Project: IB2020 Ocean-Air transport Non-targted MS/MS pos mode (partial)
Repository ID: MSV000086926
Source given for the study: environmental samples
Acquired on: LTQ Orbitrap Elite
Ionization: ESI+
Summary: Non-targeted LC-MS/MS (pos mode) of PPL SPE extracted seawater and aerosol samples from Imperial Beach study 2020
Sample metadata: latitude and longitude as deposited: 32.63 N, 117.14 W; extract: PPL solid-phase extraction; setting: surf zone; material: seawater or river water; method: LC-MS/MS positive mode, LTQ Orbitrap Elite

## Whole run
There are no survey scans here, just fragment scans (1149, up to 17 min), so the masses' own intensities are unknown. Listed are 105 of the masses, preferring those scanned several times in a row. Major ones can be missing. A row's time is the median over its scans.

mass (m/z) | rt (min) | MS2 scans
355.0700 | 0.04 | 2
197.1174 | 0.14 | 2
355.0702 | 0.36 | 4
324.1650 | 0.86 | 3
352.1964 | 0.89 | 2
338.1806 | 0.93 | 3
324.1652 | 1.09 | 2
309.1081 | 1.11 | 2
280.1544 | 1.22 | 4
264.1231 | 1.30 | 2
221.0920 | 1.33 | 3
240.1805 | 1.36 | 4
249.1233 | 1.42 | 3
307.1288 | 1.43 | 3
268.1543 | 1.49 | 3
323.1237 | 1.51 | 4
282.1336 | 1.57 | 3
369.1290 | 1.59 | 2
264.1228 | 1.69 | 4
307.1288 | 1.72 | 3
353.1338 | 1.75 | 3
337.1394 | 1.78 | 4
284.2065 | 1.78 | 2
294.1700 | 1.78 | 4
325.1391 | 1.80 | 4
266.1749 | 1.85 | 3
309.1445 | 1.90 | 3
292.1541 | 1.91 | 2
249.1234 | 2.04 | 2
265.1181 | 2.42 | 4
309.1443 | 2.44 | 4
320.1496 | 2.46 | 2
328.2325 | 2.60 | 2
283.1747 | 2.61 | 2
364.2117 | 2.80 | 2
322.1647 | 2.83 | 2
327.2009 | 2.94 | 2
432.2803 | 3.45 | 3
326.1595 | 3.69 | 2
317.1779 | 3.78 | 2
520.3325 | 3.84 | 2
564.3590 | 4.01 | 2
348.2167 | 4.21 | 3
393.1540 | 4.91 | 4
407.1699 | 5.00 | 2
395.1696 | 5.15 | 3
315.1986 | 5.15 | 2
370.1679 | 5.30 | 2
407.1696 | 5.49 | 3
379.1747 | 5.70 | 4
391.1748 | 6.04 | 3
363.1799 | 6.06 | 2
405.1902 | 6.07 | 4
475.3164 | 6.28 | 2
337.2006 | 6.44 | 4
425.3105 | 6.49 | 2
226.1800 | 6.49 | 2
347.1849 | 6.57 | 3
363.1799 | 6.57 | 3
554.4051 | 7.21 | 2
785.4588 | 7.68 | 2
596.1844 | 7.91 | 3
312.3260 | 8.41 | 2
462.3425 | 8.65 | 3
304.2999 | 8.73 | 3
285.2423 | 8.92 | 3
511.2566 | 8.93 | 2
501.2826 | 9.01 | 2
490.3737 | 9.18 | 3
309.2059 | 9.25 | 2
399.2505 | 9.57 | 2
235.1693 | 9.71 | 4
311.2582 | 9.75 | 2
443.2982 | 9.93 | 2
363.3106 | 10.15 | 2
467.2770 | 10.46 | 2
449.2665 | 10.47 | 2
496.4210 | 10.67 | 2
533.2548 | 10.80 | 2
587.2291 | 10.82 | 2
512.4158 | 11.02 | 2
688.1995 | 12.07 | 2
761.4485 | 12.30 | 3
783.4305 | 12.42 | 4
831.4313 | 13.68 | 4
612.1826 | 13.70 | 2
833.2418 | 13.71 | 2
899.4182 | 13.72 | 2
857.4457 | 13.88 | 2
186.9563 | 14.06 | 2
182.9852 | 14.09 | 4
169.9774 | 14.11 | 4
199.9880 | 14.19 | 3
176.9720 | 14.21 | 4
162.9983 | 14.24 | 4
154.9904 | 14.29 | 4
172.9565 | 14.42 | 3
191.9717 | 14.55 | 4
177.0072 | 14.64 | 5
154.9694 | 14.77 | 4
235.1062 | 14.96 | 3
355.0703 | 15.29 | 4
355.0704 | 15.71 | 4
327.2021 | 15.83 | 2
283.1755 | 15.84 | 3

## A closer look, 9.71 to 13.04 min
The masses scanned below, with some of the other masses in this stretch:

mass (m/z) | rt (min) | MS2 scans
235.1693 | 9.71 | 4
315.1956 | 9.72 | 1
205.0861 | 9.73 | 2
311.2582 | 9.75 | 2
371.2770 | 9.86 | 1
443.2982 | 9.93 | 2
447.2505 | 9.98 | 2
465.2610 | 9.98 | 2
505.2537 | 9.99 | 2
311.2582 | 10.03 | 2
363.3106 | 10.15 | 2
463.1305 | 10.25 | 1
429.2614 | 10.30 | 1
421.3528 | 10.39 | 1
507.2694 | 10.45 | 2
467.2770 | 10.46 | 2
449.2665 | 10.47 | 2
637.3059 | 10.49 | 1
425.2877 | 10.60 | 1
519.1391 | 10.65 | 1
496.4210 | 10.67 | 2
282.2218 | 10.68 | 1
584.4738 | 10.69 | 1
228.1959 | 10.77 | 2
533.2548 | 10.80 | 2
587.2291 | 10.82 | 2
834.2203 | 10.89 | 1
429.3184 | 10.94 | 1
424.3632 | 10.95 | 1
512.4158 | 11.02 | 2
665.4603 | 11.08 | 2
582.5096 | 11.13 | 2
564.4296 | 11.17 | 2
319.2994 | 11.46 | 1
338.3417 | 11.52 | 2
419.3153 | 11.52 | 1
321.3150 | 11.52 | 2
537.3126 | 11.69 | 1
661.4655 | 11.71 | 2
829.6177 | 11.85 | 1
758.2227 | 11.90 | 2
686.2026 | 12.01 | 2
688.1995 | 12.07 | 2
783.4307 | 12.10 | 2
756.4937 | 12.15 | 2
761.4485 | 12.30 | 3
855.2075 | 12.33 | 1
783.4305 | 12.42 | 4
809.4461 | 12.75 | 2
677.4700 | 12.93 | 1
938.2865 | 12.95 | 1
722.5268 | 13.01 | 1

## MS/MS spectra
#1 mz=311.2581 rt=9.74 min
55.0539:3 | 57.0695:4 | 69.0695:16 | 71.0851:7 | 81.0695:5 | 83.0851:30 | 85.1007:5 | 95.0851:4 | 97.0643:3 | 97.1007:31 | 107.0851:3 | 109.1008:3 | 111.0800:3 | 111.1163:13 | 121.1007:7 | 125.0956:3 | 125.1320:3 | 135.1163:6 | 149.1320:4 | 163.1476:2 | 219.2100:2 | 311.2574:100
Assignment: Likely formula C19H36O4 ([M+H-H2O]+, ion C19H35O3+). Confidence 0.87.
Fragment ions: m/z 311.2574 precursor; m/z 219.2100 C16H27+; m/z 163.1476 C12H19+; m/z 149.1320 C11H17+; m/z 135.1163 C10H15+; m/z 125.1320 C9H17+; m/z 125.0956 C8H13O+; m/z 121.1007 C9H13+; m/z 111.1163 C8H15+; m/z 111.0800 C7H11O+; m/z 109.1008 C8H13+; m/z 107.0851 C8H11+; m/z 97.1007 C7H13+; m/z 97.0643 C6H9O+; m/z 95.0851 C7H11+; m/z 85.1007 C6H13+; m/z 83.0851 C6H11+; m/z 81.0695 C6H9+; m/z 71.0851 C5H11+; m/z 69.0695 C5H9+; m/z 57.0695 C4H9+; m/z 55.0539 C4H7+

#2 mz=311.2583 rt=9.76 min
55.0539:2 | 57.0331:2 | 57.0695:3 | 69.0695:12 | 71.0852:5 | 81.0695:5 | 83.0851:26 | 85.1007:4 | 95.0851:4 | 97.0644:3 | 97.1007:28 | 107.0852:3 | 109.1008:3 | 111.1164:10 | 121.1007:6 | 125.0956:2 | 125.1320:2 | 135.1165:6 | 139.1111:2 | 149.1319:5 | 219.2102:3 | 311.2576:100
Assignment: Likely formula C19H36O4 ([M+H-H2O]+, ion C19H35O3+). Confidence 0.87. Class: Glycerolipids.
Fragment ions: m/z 311.2576 precursor; m/z 219.2102 C16H27+; m/z 149.1319 C11H17+; m/z 139.1111 C9H15O+; m/z 135.1165 C10H15+; m/z 125.1320 C9H17+; m/z 125.0956 C8H13O+; m/z 121.1007 C9H13+; m/z 111.1164 C8H15+; m/z 109.1008 C8H13+; m/z 107.0852 C8H11+; m/z 97.1007 C7H13+; m/z 97.0644 C6H9O+; m/z 95.0851 C7H11+; m/z 85.1007 C6H13+; m/z 83.0851 C6H11+; m/z 81.0695 C6H9+; m/z 71.0852 C5H11+; m/z 69.0695 C5H9+; m/z 57.0695 C4H9+; m/z 57.0331 C3H5O+; m/z 55.0539 C4H7+

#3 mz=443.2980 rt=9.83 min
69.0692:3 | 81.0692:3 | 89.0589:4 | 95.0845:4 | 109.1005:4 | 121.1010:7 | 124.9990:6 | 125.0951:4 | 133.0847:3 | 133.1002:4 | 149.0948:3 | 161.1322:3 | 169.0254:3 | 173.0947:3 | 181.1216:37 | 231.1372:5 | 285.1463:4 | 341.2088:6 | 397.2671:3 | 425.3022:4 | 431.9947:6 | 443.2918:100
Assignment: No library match. Ranked ion formulas (unconfirmed): C22H44NaO7+ 0.13. Low-mass fragments fit 161.1322 C12H17+, 133.1002 C10H13+, 121.1010 C9H13+, 109.1005 C8H13+, 89.0589 C4H9O2+, 81.0692 C6H9+, 69.0692 C5H9+.

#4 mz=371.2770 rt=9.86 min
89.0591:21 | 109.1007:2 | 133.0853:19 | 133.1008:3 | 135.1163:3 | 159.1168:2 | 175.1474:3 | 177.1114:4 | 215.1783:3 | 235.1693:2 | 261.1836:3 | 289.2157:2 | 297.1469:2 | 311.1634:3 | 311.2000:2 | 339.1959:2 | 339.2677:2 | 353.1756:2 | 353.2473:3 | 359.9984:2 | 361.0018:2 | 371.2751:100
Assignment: Likely formula C19H40O5 ([M+Na]+, ion C19H40NaO5+). Confidence 0.92. Class: Organooxygen compounds. Another ion of the same compound would help confirm this.
Fragment ions: m/z 371.2751 precursor; m/z 215.1783 C16H23+; m/z 175.1474 C13H19+; m/z 159.1168 C12H15+; m/z 135.1163 C10H15+; m/z 133.1008 C10H13+; m/z 109.1007 C8H13+

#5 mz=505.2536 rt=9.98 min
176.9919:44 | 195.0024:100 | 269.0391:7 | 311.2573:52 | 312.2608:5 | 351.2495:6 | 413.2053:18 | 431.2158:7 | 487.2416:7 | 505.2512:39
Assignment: Lipid LPG 16:1 (C22H43O9P, [M+Na]+); chains and positions are not fixed. Confidence 0.99.
Fragment ions: m/z 505.2512 precursor; m/z 487.2416 C22H41NaO8P+; m/z 431.2158 C19H37NaO7P+; m/z 413.2053 C19H35NaO6P+; m/z 351.2495 C19H36NaO4+; m/z 311.2573 C19H35O3+; m/z 269.0391 C6H15NaO8P+; m/z 195.0024 C3H9NaO6P+; m/z 176.9919 C3H7NaO5P+

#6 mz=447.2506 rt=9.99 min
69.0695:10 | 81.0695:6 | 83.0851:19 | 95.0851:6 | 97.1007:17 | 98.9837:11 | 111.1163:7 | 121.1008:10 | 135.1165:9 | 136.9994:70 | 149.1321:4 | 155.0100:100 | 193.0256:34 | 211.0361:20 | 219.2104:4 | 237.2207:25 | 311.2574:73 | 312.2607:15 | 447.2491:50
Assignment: Tentative composition C22H40O7P+. Confidence 0.78. Class: Glycerophospholipids.
Fragment ions: m/z 447.2491 precursor; m/z 311.2574 C19H35O3+; m/z 237.2207 C16H29O+; m/z 219.2104 C16H27+; m/z 211.0361 C6H12O6P+; m/z 193.0256 C6H10O5P+; m/z 155.0100 C3H8O5P+; m/z 149.1321 C11H17+; m/z 136.9994 C3H6O4P+; m/z 135.1165 C10H15+; m/z 121.1008 C9H13+; m/z 111.1163 C8H15+; m/z 98.9837 H4O4P+; m/z 97.1007 C7H13+; m/z 95.0851 C7H11+; m/z 83.0851 C6H11+; m/z 81.0695 C6H9+; m/z 69.0695 C5H9+

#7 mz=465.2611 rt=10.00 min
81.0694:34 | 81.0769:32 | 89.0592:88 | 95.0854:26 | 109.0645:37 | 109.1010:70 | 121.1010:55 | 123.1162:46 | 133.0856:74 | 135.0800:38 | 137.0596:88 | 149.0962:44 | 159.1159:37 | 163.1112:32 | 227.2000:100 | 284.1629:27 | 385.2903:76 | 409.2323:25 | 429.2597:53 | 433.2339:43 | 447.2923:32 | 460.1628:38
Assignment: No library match. Ranked ion formulas (unconfirmed): C22H42O8P+ 0.46. Mass differences fit CH4O to 433.2339. Low-mass fragments fit 163.1112 C11H15O+, 159.1159 C12H15+, 137.0596 C8H9O2+, 135.0800 C9H11O+, 133.0856 C6H13O3+, 123.1162 C9H15+, 121.1010 C9H13+, 109.1010 C8H13+, 109.0645 C7H9O+, 95.0854 C7H11+, 89.0592 C4H9O2+, 81.0694 C6H9+. Commonly read as 133.0856 (polyethylene glycol unit), 89.0592 (polyethylene glycol unit), though other structures fit.

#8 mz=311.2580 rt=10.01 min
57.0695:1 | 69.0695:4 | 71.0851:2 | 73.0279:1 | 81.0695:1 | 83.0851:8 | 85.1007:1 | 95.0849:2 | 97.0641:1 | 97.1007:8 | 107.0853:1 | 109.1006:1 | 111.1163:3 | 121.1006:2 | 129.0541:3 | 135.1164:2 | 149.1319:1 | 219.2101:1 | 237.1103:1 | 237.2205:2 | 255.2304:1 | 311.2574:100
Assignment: Ion formula C19H35O3+; adduct and structure open. Confidence 1.00.
Fragment ions: m/z 311.2574 precursor; m/z 255.2304 C16H31O2+; m/z 237.2205 C16H29O+; m/z 219.2101 C16H27+; m/z 149.1319 C11H17+; m/z 135.1164 C10H15+; m/z 129.0541 C6H9O3+; m/z 121.1006 C9H13+; m/z 111.1163 C8H15+; m/z 109.1006 C8H13+; m/z 107.0853 C8H11+; m/z 97.1007 C7H13+; m/z 97.0641 C6H9O+; m/z 95.0849 C7H11+; m/z 85.1007 C6H13+; m/z 83.0851 C6H11+; m/z 81.0695 C6H9+; m/z 73.0279 C3H5O2+; m/z 71.0851 C5H11+; m/z 69.0695 C5H9+; m/z 57.0695 C4H9+

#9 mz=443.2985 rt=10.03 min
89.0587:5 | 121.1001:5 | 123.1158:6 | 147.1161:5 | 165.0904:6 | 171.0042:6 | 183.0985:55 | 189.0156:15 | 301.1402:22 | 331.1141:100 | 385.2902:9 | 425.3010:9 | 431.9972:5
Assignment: Ion formula C22H44NaO7+; adduct and structure open. This scan alone may not settle the call.

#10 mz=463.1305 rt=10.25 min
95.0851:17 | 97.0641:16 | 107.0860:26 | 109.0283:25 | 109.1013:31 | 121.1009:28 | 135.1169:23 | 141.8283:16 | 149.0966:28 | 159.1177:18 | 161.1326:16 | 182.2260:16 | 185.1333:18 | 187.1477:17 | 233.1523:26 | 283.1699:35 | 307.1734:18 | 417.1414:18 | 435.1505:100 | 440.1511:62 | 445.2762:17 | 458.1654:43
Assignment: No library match. Formula: undetermined. Low-mass fragments fit 121.1009 C9H13+, 109.0283 C6H5O2+, 97.0641 C6H9O+, 95.0851 C7H11+.

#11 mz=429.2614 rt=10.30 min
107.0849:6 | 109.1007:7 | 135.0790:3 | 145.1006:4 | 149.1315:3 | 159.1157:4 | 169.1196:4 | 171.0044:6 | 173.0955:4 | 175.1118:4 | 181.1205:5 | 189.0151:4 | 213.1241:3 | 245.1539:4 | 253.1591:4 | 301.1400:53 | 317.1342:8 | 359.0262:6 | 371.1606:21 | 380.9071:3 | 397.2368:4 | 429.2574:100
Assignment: Tentative composition C24H38NaO5+. Confidence 0.86.
Fragment ions: m/z 429.2574 precursor; m/z 317.1342 C16H22NaO5+; m/z 301.1400 C16H22NaO4+; m/z 213.1241 C13H18NaO+; m/z 189.0151 C8H6NaO4+; m/z 175.1118 C12H15O+; m/z 173.0955 C12H13O+; m/z 169.1196 C8H18NaO2+; m/z 159.1157 C12H15+; m/z 149.1315 C11H17+; m/z 145.1006 C11H13+; m/z 135.0790 C9H11O+; m/z 109.1007 C8H13+; m/z 107.0849 C8H11+

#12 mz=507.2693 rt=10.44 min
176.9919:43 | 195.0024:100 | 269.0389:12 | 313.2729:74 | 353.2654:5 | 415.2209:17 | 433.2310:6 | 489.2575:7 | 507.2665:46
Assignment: Lipid LPG 16:0 (C22H45O9P, [M+Na]+); chains and positions are not fixed. Confidence 0.93.
Fragment ions: m/z 507.2665 precursor; m/z 489.2575 C22H43NaO8P+; m/z 433.2310 C19H39NaO7P+; m/z 415.2209 C19H37NaO6P+; m/z 353.2654 C19H38NaO4+; m/z 313.2729 C19H37O3+; m/z 269.0389 C6H15NaO8P+; m/z 195.0024 C3H9NaO6P+; m/z 176.9919 C3H7NaO5P+

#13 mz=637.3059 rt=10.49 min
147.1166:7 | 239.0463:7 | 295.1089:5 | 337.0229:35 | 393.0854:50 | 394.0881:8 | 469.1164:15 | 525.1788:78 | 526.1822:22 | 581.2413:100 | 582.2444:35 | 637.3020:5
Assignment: Tentative composition C33H51O8P2+. Confidence 0.58.
Fragment ions: m/z 637.3020 precursor; m/z 581.2413 C29H43O8P2+; m/z 525.1788 C25H35O8P2+; m/z 469.1164 C21H27O8P2+; m/z 393.0854 C15H23O8P2+; m/z 337.0229 C11H15O8P2+; m/z 295.1089 C15H20O4P+; m/z 239.0463 C11H12O4P+; m/z 147.1166 C11H15+
Structure candidates for C33H50O8P2 [M+H]+, most likely first: CC(C)(C)c1ccc(OP2(=O)OCC3(CO2)COP(=O)(Oc2ccc(C(C)(C)C)cc2C(C)(C)C)OC3)c(C(C)(C)C)c1 (0.47); other (0.53)

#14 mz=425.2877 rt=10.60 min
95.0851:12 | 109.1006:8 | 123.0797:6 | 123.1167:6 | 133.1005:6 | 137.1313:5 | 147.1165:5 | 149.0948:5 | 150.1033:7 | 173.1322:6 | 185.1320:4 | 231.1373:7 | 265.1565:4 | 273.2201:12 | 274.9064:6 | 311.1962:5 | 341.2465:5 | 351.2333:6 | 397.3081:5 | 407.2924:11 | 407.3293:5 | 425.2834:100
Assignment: Tentatively Span 40, CCCCCCCCCCCCCCCC(=O)OCC(O)C1OCC(O)C1O or a related isomer (C22H42O6, [M+Na]+). This scan alone may not settle the call. Confidence 0.54.
Fragment ions: m/z 425.2834 precursor; m/z 273.2201 C19H29O+; m/z 231.1373 C15H19O2+; m/z 185.1320 C14H17+; m/z 173.1322 C13H17+; m/z 150.1033 C10H14O+•; m/z 149.0948 C10H13O+; m/z 147.1165 C11H15+; m/z 137.1313 C10H17+; m/z 133.1005 C10H13+; m/z 123.1167 C9H15+; m/z 123.0797 C8H11O+; m/z 109.1006 C8H13+; m/z 95.0851 C7H11+

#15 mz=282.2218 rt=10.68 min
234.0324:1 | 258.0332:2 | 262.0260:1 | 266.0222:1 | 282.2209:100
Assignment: Tentative composition C20H28N+.

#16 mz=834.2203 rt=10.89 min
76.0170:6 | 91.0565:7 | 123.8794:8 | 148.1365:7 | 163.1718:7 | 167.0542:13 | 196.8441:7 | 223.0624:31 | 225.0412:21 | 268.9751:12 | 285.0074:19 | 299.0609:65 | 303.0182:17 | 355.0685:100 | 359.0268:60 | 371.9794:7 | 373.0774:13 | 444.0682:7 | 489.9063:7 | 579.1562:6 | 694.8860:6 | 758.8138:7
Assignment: Reads as siloxane background ion. Confidence 0.95.

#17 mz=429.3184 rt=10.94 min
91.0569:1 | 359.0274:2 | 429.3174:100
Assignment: Ion formula C22H46NaO6+; adduct and structure open. Another ion of the same compound would help confirm this.

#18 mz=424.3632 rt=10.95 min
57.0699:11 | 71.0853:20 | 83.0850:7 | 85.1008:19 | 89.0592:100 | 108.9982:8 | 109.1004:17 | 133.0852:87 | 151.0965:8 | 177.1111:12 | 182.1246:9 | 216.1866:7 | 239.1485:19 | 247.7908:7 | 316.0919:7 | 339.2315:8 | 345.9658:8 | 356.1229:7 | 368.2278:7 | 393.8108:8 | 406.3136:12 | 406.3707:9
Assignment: Tentatively Laureth-5, CCCCCCCCCCCCOCCOCCOCCOCCOCCO or a related isomer (C22H46O6, [M+NH4]+). Confidence 0.55.
Fragment ions: m/z 239.1485 C10H23O6+; m/z 151.0965 C6H15O4+; m/z 109.1004 C8H13+; m/z 85.1008 C6H13+; m/z 83.0850 C6H11+; m/z 71.0853 C5H11+; m/z 57.0699 C4H9+

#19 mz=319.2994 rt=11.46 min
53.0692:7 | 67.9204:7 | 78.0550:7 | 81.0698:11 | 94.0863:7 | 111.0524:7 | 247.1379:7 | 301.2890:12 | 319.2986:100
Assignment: Tentative composition C22H39O+.

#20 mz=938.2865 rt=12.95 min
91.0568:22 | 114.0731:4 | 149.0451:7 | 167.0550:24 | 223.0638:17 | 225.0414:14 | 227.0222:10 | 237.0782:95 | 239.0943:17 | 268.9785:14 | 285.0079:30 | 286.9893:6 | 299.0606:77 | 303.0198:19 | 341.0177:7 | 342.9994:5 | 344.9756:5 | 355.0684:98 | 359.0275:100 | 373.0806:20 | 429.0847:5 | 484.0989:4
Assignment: Reads as siloxane background ion. Confidence 0.95.

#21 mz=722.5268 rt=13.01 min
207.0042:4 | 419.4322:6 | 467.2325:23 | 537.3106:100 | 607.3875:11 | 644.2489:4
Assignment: Tentative composition C45H73NO4P+. Another ion of the same compound would help confirm this. Confidence 0.62.
Fragment ions: m/z 607.3875 C38H56O4P+; m/z 537.3106 C33H46O4P+; m/z 467.2325 C28H36O4P+

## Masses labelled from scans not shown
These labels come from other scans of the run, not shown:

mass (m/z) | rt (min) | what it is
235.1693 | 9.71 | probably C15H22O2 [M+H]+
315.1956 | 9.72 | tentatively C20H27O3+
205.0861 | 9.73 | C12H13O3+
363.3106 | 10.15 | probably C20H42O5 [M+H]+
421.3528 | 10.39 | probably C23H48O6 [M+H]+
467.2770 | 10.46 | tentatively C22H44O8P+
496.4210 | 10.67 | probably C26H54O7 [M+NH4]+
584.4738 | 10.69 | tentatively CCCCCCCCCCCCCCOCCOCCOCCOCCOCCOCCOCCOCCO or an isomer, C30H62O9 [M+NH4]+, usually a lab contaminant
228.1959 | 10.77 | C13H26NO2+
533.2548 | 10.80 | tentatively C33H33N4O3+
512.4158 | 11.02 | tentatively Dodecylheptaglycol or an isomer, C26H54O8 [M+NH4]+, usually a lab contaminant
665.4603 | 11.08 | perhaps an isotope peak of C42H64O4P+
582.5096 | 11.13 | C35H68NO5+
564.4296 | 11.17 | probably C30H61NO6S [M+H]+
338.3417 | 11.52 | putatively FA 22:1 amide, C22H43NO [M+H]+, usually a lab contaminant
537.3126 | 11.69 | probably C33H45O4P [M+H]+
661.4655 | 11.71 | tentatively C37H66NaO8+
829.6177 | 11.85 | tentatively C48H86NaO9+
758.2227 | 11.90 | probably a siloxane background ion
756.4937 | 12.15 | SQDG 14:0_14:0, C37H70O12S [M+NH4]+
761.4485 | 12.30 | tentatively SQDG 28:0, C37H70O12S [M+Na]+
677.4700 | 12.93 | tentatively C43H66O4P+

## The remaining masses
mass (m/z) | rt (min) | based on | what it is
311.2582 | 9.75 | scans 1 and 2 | probably C19H36O4 [M+H-H2O]+
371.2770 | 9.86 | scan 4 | probably C19H40O5 [M+Na]+
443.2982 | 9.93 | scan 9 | probably C22H44NaO7+
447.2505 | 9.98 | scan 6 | tentatively C22H40O7P+
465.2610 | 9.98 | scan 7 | unknown
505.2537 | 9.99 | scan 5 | LPG 16:1, C22H43O9P [M+Na]+
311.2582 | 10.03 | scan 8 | C19H35O3+
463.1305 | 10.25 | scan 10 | unknown
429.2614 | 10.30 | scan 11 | tentatively C24H38NaO5+
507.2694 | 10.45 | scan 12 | LPG 16:0, C22H45O9P [M+Na]+
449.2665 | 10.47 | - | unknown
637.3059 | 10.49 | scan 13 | tentatively C33H51O8P2+
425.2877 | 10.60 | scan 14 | tentatively Span 40 or an isomer, C22H42O6 [M+Na]+, usually a lab contaminant
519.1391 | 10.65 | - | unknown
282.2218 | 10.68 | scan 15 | tentatively C20H28N+
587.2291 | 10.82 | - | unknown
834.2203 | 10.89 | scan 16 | probably a siloxane background ion
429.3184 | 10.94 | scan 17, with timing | probably [M+Na]+ of the molecule that gives 424.3632 (tentatively Laureth-5 or an isomer), usually a lab contaminant
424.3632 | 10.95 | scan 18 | tentatively Laureth-5 or an isomer, C22H46O6 [M+NH4]+, usually a lab contaminant
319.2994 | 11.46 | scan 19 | tentatively C22H39O+
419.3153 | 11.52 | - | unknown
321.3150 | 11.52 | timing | probably [M+H-NH3]+ of the molecule that gives 338.3417 (putatively FA 22:1 amide), usually a lab contaminant
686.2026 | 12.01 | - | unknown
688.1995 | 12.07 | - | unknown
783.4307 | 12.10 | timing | probably [M+2Na-H]+ of the molecule that gives 756.4937 (SQDG 14:0_14:0)
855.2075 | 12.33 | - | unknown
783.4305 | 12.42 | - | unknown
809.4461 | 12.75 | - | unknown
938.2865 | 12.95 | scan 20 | probably a siloxane background ion
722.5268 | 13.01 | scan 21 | tentatively C45H73NO4P+

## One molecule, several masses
- At 10.95 min, 2 masses probably come from one molecule, tentatively Laureth-5 or an isomer (C22H46O6), usually a lab contaminant: 424.3632 [M+NH4]+ and 429.3184 [M+Na]+.
- At 11.52 min, 2 masses probably come from one molecule, putatively FA 22:1 amide (C22H43NO), usually a lab contaminant: 338.3417 [M+H]+ and 321.3150 [M+H-NH3]+.
- At 12.15 min, 2 masses probably come from one molecule, SQDG 14:0_14:0 (C37H70O12S): 756.4937 [M+NH4]+ and 783.4307 [M+2Na-H]+.